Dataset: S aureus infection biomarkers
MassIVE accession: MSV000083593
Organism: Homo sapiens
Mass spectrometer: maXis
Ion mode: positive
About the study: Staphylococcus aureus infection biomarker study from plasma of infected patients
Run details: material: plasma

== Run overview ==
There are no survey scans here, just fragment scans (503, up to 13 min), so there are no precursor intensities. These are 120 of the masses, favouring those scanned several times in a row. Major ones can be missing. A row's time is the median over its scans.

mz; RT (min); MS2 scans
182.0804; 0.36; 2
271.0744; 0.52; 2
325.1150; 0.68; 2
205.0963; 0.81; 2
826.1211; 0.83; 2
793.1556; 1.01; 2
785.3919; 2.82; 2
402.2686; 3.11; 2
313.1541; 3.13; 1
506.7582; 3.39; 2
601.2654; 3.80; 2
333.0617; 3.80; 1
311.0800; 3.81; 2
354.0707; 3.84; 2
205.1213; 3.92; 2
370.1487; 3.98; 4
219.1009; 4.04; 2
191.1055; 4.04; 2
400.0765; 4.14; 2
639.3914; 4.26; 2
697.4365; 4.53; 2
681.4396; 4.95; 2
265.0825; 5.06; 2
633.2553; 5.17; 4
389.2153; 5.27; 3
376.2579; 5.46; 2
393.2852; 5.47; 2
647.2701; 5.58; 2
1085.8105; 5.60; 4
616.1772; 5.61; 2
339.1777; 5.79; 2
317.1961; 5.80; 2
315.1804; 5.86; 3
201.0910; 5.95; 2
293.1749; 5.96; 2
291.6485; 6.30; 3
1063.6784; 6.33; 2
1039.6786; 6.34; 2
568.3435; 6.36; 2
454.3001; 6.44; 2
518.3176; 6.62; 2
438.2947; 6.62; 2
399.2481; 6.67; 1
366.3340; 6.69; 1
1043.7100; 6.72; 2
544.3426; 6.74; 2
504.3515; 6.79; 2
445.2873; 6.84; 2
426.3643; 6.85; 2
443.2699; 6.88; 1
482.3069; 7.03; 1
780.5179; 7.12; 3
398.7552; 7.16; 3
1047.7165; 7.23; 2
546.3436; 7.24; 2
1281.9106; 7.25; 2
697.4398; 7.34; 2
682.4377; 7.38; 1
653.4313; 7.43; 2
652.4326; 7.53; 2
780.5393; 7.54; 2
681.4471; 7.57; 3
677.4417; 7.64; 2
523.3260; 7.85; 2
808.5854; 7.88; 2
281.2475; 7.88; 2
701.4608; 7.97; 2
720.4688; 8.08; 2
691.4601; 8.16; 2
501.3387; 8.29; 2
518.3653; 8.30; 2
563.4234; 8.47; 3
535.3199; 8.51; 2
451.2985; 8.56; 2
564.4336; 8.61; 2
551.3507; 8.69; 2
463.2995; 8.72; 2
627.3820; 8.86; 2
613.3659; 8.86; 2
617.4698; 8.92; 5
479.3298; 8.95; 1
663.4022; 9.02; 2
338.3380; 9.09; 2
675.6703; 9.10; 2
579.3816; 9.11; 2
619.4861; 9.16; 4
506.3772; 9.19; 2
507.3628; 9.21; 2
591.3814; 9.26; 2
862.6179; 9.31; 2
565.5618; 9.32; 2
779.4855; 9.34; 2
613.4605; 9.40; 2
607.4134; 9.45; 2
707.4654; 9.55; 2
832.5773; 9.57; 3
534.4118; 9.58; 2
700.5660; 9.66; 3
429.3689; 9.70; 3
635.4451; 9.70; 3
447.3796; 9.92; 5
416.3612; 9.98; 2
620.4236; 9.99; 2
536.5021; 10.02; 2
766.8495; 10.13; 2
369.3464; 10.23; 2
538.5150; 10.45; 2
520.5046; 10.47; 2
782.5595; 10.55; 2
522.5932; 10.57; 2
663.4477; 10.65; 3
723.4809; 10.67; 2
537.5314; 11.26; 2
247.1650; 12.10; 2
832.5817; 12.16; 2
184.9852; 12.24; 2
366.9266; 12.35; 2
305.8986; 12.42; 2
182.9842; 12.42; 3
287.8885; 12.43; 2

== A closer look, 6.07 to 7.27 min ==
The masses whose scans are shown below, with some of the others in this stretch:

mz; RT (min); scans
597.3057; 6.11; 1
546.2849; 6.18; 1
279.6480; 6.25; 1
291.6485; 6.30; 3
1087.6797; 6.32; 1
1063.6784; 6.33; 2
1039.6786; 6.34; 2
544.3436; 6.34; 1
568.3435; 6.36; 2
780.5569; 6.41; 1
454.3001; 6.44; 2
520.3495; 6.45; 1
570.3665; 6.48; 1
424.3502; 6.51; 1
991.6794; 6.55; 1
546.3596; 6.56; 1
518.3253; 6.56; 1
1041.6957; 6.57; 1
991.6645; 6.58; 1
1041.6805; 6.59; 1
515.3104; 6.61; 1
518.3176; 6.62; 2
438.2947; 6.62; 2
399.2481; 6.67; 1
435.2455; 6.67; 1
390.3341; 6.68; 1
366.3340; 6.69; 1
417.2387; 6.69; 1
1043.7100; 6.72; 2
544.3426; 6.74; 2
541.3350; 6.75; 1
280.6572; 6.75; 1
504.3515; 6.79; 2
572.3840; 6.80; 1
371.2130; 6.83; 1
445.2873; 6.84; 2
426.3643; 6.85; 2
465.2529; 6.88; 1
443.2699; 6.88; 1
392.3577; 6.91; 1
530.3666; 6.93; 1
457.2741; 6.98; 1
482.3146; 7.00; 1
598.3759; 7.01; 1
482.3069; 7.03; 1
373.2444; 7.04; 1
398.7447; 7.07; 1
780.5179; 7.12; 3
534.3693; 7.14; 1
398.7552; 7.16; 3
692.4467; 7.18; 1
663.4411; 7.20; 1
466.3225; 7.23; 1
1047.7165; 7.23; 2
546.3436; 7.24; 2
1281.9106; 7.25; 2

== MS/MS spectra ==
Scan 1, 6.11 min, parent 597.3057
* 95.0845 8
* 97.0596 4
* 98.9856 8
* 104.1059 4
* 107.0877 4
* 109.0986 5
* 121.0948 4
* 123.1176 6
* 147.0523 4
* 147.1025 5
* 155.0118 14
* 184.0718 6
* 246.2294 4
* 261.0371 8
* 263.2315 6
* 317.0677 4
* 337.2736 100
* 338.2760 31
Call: Tentatively the lipid LPI 18:2 (C27H49O12P, [M+H]+).
Peak assignments:
  m/z 337.2736 C21H37O3+
  m/z 147.1025 C7H15O3+
  m/z 123.1176 C9H15+
  m/z 95.0845 C7H11+

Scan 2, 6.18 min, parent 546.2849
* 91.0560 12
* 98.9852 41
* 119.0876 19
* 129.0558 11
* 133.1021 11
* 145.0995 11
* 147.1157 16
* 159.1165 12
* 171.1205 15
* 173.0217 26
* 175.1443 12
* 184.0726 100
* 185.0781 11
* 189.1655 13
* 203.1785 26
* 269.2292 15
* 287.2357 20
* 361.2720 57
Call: Tentatively the lipid LPS 20:4 (C26H44NO9P, [M+H]+).
Peak assignments:
  m/z 361.2720 C23H37O3+
  m/z 287.2357 C20H31O+
  m/z 203.1785 C15H23+
  m/z 184.0726 C5H15NO4P+
  m/z 159.1165 C12H15+
  m/z 147.1157 C11H15+
  m/z 145.0995 C11H13+
  m/z 133.1021 C10H13+
  m/z 98.9852 H4O4P+

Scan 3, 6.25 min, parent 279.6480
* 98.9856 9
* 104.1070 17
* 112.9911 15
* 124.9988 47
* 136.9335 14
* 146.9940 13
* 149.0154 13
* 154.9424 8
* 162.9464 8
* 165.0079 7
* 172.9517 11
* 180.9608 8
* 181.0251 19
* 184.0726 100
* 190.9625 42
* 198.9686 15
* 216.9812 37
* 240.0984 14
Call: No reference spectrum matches. No formula scored well.

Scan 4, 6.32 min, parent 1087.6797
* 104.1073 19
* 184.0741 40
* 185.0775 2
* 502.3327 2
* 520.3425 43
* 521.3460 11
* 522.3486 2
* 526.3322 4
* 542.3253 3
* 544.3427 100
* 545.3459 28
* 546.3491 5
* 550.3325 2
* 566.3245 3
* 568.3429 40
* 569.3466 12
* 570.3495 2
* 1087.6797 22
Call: Ion formula C56H101N2O14P2+; adduct and structure open. Much of the strong signal is not assigned to this ion.

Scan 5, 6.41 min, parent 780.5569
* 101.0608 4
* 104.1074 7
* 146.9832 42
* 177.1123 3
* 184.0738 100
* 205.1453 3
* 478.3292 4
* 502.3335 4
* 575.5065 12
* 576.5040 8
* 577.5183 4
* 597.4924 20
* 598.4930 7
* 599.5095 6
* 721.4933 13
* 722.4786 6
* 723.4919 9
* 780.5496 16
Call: Tentatively the lipid PC 36:5 (C44H78NO8P, [M+H]+).
Peak assignments:
  m/z 780.5496 precursor
  m/z 723.4919 C41H72O8P+ (loss of C3H7N)
  m/z 722.4786 C40H69NO8P+ (loss of C4H10)
  m/z 577.5183 C37H69O4+
  m/z 576.5040 C33H71NO4P+
  m/z 575.5065 C37H67O4+
  m/z 146.9832 C4H4O4P+
  m/z 104.1074 C5H14NO+

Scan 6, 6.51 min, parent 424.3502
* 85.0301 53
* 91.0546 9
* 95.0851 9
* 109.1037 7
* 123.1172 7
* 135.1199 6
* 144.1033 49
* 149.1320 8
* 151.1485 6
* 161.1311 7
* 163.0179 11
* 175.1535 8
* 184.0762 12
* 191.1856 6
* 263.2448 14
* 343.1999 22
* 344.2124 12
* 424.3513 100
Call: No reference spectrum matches. No formula scored well. By mass alone: 151.1485 C11H19+, 149.1320 C11H17+, 123.1172 C9H15+, 91.0546 C7H7+. Often a marker: 91.0546 (benzyl or tropylium); isomers are possible.

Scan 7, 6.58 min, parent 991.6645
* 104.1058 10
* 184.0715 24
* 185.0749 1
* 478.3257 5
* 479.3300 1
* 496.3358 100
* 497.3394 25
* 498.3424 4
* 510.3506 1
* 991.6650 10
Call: Ion formula C48H101N2O14P2+; adduct and structure open.
Peak assignments:
  m/z 991.6650 precursor
  m/z 184.0715 C5H15NO4P+
  m/z 104.1058 C5H14NO+

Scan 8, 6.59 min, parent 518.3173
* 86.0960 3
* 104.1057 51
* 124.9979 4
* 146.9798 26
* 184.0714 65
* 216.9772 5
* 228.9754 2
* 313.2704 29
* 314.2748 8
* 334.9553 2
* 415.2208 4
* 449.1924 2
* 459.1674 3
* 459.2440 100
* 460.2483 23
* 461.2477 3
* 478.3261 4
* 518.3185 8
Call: [M+Na]+ of C24H50NO7P. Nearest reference: LPC 16:0; the fit is partial.
Peak assignments:
  m/z 518.3185 precursor
  m/z 459.2440 C21H41NaO7P+ (loss of C3H9N)
  m/z 415.2208 C19H37NaO6P+
  m/z 313.2704 C19H37O3+
  m/z 146.9798 C2H5NaO4P+
  m/z 104.1057 C5H14NO+
  m/z 86.0960 C5H12N+

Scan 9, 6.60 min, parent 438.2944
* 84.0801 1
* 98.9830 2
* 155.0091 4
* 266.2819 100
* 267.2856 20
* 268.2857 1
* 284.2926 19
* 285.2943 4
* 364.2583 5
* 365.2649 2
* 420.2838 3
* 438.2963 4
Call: [M+H]+ of LPE O-16:1, C21H44NO6P; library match, given at the level the spectrum supports.
Peak assignments:
  m/z 438.2963 precursor
  m/z 364.2583 C18H39NO4P+ (loss of C3H6O2)
  m/z 284.2926 C18H38NO+
  m/z 266.2819 C18H36N+
  m/z 155.0091 C3H8O5P+
  m/z 98.9830 H4O4P+
  m/z 84.0801 C5H10N+

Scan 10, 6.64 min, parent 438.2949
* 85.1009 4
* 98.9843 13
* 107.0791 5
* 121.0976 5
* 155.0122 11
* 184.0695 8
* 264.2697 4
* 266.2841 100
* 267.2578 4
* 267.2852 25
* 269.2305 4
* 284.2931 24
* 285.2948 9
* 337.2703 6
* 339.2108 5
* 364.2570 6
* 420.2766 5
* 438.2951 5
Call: Ion C21H45NO6P+, likely [M+H]+ of C21H44NO6P; structure open.
Peak assignments:
  m/z 438.2951 precursor
  m/z 364.2570 C18H39NO4P+ (loss of C3H6O2)
  m/z 337.2703 C21H37O3+
  m/z 284.2931 C18H38NO+
  m/z 266.2841 C18H36N+
  m/z 264.2697 C18H34N+
  m/z 98.9843 H4O4P+
  m/z 85.1009 C6H13+

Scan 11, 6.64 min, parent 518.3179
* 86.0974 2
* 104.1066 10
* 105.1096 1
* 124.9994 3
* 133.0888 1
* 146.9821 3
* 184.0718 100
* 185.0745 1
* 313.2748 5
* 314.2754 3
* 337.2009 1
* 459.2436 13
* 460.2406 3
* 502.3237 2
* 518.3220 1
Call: Ion formula C24H50NNaO7P+; adduct and structure open.
Peak assignments:
  m/z 518.3220 precursor
  m/z 459.2436 C21H41NaO7P+ (loss of C3H9N)
  m/z 104.1066 C5H14NO+

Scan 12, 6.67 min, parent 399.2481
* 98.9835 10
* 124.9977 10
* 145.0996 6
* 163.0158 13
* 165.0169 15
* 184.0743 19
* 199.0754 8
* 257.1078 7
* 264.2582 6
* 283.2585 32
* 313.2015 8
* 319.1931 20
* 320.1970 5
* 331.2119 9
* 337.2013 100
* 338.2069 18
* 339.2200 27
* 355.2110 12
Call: Best ion formula, uncertain: C18H40O7P+. A better scan would help confirm this. Much of the strong signal is not assigned to this ion.

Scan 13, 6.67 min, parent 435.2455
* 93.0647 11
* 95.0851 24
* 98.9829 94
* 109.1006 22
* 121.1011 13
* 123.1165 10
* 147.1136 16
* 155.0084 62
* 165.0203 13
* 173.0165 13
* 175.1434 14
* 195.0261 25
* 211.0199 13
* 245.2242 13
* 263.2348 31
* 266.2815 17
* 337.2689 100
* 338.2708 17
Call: Tentatively the lipid LPA 18:2 (C21H39O7P, [M+H]+). A better scan would help confirm this.
Peak assignments:
  m/z 337.2689 C21H37O3+ (loss of H3PO4)
  m/z 263.2348 C18H31O+
  m/z 245.2242 C18H29+
  m/z 155.0084 C3H8O5P+
  m/z 123.1165 C9H15+
  m/z 121.1011 C9H13+
  m/z 109.1006 C8H13+
  m/z 98.9829 H4O4P+
  m/z 95.0851 C7H11+

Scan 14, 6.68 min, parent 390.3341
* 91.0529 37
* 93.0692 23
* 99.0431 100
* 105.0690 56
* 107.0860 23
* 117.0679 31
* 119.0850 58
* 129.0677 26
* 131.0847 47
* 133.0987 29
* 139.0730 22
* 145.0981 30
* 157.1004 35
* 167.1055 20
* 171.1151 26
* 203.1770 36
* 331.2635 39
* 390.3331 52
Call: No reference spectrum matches. Tentative formulas, best first: C25H44NO2+, score 0.72. The first would be C25H43NO2 as [M+H]+. If C25H44NO2+: assigned ions: 331.2635 C22H35O2+, 203.1770 C15H23+, 171.1151 C13H15+, 167.1055 C10H15O2+, 157.1004 C12H13+, 131.0847 C10H11+, 129.0677 C10H9+, 119.0850 C9H11+, 117.0679 C9H9+, 107.0860 C8H11+, 105.0690 C8H9+, 99.0431 C5H7O2+, 93.0692 C7H9+, 91.0529 C7H7+.

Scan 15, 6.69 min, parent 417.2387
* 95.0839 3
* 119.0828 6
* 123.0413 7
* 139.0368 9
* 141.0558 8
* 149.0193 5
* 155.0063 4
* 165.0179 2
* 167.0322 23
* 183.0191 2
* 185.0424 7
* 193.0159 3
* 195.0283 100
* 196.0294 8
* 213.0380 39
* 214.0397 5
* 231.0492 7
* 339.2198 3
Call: Best ion formula, uncertain: C21H38O6P+. This ion alone may not settle the call.

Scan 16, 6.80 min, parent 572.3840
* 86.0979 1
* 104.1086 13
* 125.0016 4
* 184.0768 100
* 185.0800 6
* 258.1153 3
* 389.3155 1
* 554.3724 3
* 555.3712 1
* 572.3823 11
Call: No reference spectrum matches. Tentative formulas, best first: C34H55NO4P+, score 0.15.

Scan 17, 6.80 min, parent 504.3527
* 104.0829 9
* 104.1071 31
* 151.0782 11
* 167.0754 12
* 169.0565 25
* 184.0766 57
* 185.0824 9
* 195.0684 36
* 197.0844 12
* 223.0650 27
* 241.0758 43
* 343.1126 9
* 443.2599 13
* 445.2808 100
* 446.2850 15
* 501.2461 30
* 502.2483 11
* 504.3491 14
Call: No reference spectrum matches. No formula scored well. Neutral losses: C3H9N to 445.2808. By mass alone: 104.1071 C5H14NO+, 104.0829 C3H10N3O+. Often a marker: 104.1071 (choline); isomers are possible.

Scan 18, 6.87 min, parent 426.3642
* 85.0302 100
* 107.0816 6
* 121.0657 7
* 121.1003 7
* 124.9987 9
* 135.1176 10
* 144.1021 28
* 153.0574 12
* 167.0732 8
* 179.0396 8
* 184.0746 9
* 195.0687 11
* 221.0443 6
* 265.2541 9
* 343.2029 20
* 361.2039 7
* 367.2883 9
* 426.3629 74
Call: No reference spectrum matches. No formula scored well. By mass alone: 135.1176 C10H15+.

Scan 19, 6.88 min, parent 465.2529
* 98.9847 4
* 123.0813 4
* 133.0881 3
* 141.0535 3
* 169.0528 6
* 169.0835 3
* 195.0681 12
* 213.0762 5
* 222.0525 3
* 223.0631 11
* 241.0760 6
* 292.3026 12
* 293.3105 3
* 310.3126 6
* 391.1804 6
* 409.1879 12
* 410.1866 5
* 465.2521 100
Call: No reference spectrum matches. No formula scored well. Neutral losses: C4H8 to 409.1879. By mass alone: 123.0813 C8H11O+.

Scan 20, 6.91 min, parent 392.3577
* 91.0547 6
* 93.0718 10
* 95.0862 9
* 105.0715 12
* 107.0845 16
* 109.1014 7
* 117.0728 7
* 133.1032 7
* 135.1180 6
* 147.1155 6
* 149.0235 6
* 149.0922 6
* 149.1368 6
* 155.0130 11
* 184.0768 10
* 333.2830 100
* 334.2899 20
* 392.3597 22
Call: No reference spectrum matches. No formula scored well. Neutral losses: C3H9N to 333.2830. By mass alone: 109.1014 C8H13+, 95.0862 C7H11+, 91.0547 C7H7+.

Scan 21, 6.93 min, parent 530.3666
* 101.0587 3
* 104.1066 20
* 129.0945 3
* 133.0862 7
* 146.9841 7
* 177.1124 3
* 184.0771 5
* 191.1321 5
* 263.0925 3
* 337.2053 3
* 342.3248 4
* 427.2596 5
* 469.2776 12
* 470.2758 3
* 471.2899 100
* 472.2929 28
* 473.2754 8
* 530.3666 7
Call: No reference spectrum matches. No formula scored well. Neutral losses: C3H9N to 471.2899. By mass alone: 104.1066 C5H14NO+. Often a marker: 104.1066 (choline); isomers are possible.

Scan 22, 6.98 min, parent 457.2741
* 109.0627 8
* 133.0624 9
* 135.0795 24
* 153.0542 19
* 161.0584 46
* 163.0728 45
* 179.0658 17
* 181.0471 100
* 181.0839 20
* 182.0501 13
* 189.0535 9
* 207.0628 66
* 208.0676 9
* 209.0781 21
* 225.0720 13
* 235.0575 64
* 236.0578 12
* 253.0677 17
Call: Best ion formula, uncertain: C24H41O8+.
Peak assignments:
  m/z 235.0575 C12H11O5+
  m/z 209.0781 C11H13O4+
  m/z 207.0628 C11H11O4+
  m/z 189.0535 C11H9O3+
  m/z 181.0839 C10H13O3+
  m/z 181.0471 C9H9O4+
  m/z 161.0584 C10H9O2+
  m/z 153.0542 C8H9O3+
  m/z 135.0795 C9H11O+
  m/z 109.0627 C7H9O+

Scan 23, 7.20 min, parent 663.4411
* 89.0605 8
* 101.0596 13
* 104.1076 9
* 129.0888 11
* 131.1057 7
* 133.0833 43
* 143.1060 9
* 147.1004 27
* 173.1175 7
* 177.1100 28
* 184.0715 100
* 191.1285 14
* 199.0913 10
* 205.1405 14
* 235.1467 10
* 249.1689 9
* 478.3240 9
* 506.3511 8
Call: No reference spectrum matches. No formula scored well. By mass alone: 104.1076 C5H14NO+, 89.0605 C4H9O2+.

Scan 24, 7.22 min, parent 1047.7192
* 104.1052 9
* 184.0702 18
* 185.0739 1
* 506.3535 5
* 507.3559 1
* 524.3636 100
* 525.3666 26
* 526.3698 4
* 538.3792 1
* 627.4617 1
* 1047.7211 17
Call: Ion formula C52H109N2O14P2+; adduct and structure open. Much of the strong signal is not assigned to this ion.

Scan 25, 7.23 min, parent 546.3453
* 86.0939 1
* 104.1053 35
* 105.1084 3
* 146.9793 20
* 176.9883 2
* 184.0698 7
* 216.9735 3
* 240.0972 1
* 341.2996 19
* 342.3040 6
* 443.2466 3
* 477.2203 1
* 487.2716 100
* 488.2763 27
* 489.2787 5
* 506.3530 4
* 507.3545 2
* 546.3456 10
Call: Tentatively the lipid LPC 18:0 (C26H54NO7P, [M+Na]+).

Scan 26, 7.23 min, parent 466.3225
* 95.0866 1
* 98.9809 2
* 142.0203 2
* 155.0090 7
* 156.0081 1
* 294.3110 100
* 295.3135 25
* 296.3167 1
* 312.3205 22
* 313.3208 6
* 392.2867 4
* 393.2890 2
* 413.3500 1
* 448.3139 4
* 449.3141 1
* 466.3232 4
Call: Best ion formula, uncertain: C23H49NO6P+. A better scan would help confirm this.

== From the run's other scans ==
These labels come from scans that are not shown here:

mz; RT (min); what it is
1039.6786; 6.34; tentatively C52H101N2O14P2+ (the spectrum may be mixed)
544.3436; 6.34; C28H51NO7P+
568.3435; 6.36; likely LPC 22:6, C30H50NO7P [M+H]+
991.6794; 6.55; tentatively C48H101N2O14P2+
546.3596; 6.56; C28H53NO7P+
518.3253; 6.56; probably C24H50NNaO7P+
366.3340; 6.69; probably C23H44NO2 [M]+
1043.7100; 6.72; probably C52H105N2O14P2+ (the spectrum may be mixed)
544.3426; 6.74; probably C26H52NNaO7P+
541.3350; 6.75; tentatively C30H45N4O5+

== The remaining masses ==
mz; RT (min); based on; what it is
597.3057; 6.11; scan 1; tentatively LPI 18:2, C27H49O12P [M+H]+
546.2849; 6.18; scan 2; tentatively LPS 20:4, C26H44NO9P [M+H]+
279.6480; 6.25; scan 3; unknown
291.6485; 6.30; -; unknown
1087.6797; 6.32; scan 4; probably C56H101N2O14P2+ (the spectrum may be mixed)
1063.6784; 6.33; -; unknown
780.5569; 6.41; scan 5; tentatively PC 36:5, C44H78NO8P [M+H]+
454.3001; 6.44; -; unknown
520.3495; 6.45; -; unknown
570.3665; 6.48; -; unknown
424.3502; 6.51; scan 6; unknown
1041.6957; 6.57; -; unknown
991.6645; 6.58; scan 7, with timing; probably [2M+H]+ of the molecule that gives 518.3176 (tentatively LPC 16:0 or an isomer)
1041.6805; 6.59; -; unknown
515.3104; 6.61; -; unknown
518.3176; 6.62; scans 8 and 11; tentatively LPC 16:0 or an isomer, C24H50NO7P [M+Na]+
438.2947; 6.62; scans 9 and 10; putatively LPE O-16:1, C21H44NO6P [M+H]+
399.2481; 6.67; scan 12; tentatively C18H40O7P+ (the spectrum may be mixed)
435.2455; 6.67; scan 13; tentatively LPA 18:2, C21H39O7P [M+H]+
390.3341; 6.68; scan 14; unknown
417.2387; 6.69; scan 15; tentatively C21H38O6P+
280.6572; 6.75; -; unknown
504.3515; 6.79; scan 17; unknown
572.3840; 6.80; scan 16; unknown
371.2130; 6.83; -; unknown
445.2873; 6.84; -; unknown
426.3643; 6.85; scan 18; unknown
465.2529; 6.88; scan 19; unknown
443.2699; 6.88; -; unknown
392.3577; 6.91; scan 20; unknown
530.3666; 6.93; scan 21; unknown
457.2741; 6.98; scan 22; tentatively C24H41O8+
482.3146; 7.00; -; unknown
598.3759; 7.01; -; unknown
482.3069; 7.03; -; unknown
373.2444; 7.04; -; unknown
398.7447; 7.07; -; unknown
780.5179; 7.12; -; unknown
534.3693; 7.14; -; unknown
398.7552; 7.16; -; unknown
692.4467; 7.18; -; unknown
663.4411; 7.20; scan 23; unknown
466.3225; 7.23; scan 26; tentatively C23H49NO6P+
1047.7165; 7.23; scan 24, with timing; probably [2M+H]+ of the molecule that gives 546.3436 (tentatively LPC 18:0)
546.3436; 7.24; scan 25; tentatively LPC 18:0, C26H54NO7P [M+Na]+
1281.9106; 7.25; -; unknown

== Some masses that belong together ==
- At 6.62 min, 2 masses probably come from one molecule, tentatively LPC 16:0 or an isomer (C24H50NO7P): 518.3176 [M+Na]+ and 991.6645 [2M+H]+.
- At 7.24 min, 2 masses probably come from one molecule, tentatively LPC 18:0 (C26H54NO7P): 546.3436 [M+Na]+ and 1047.7165 [2M+H]+.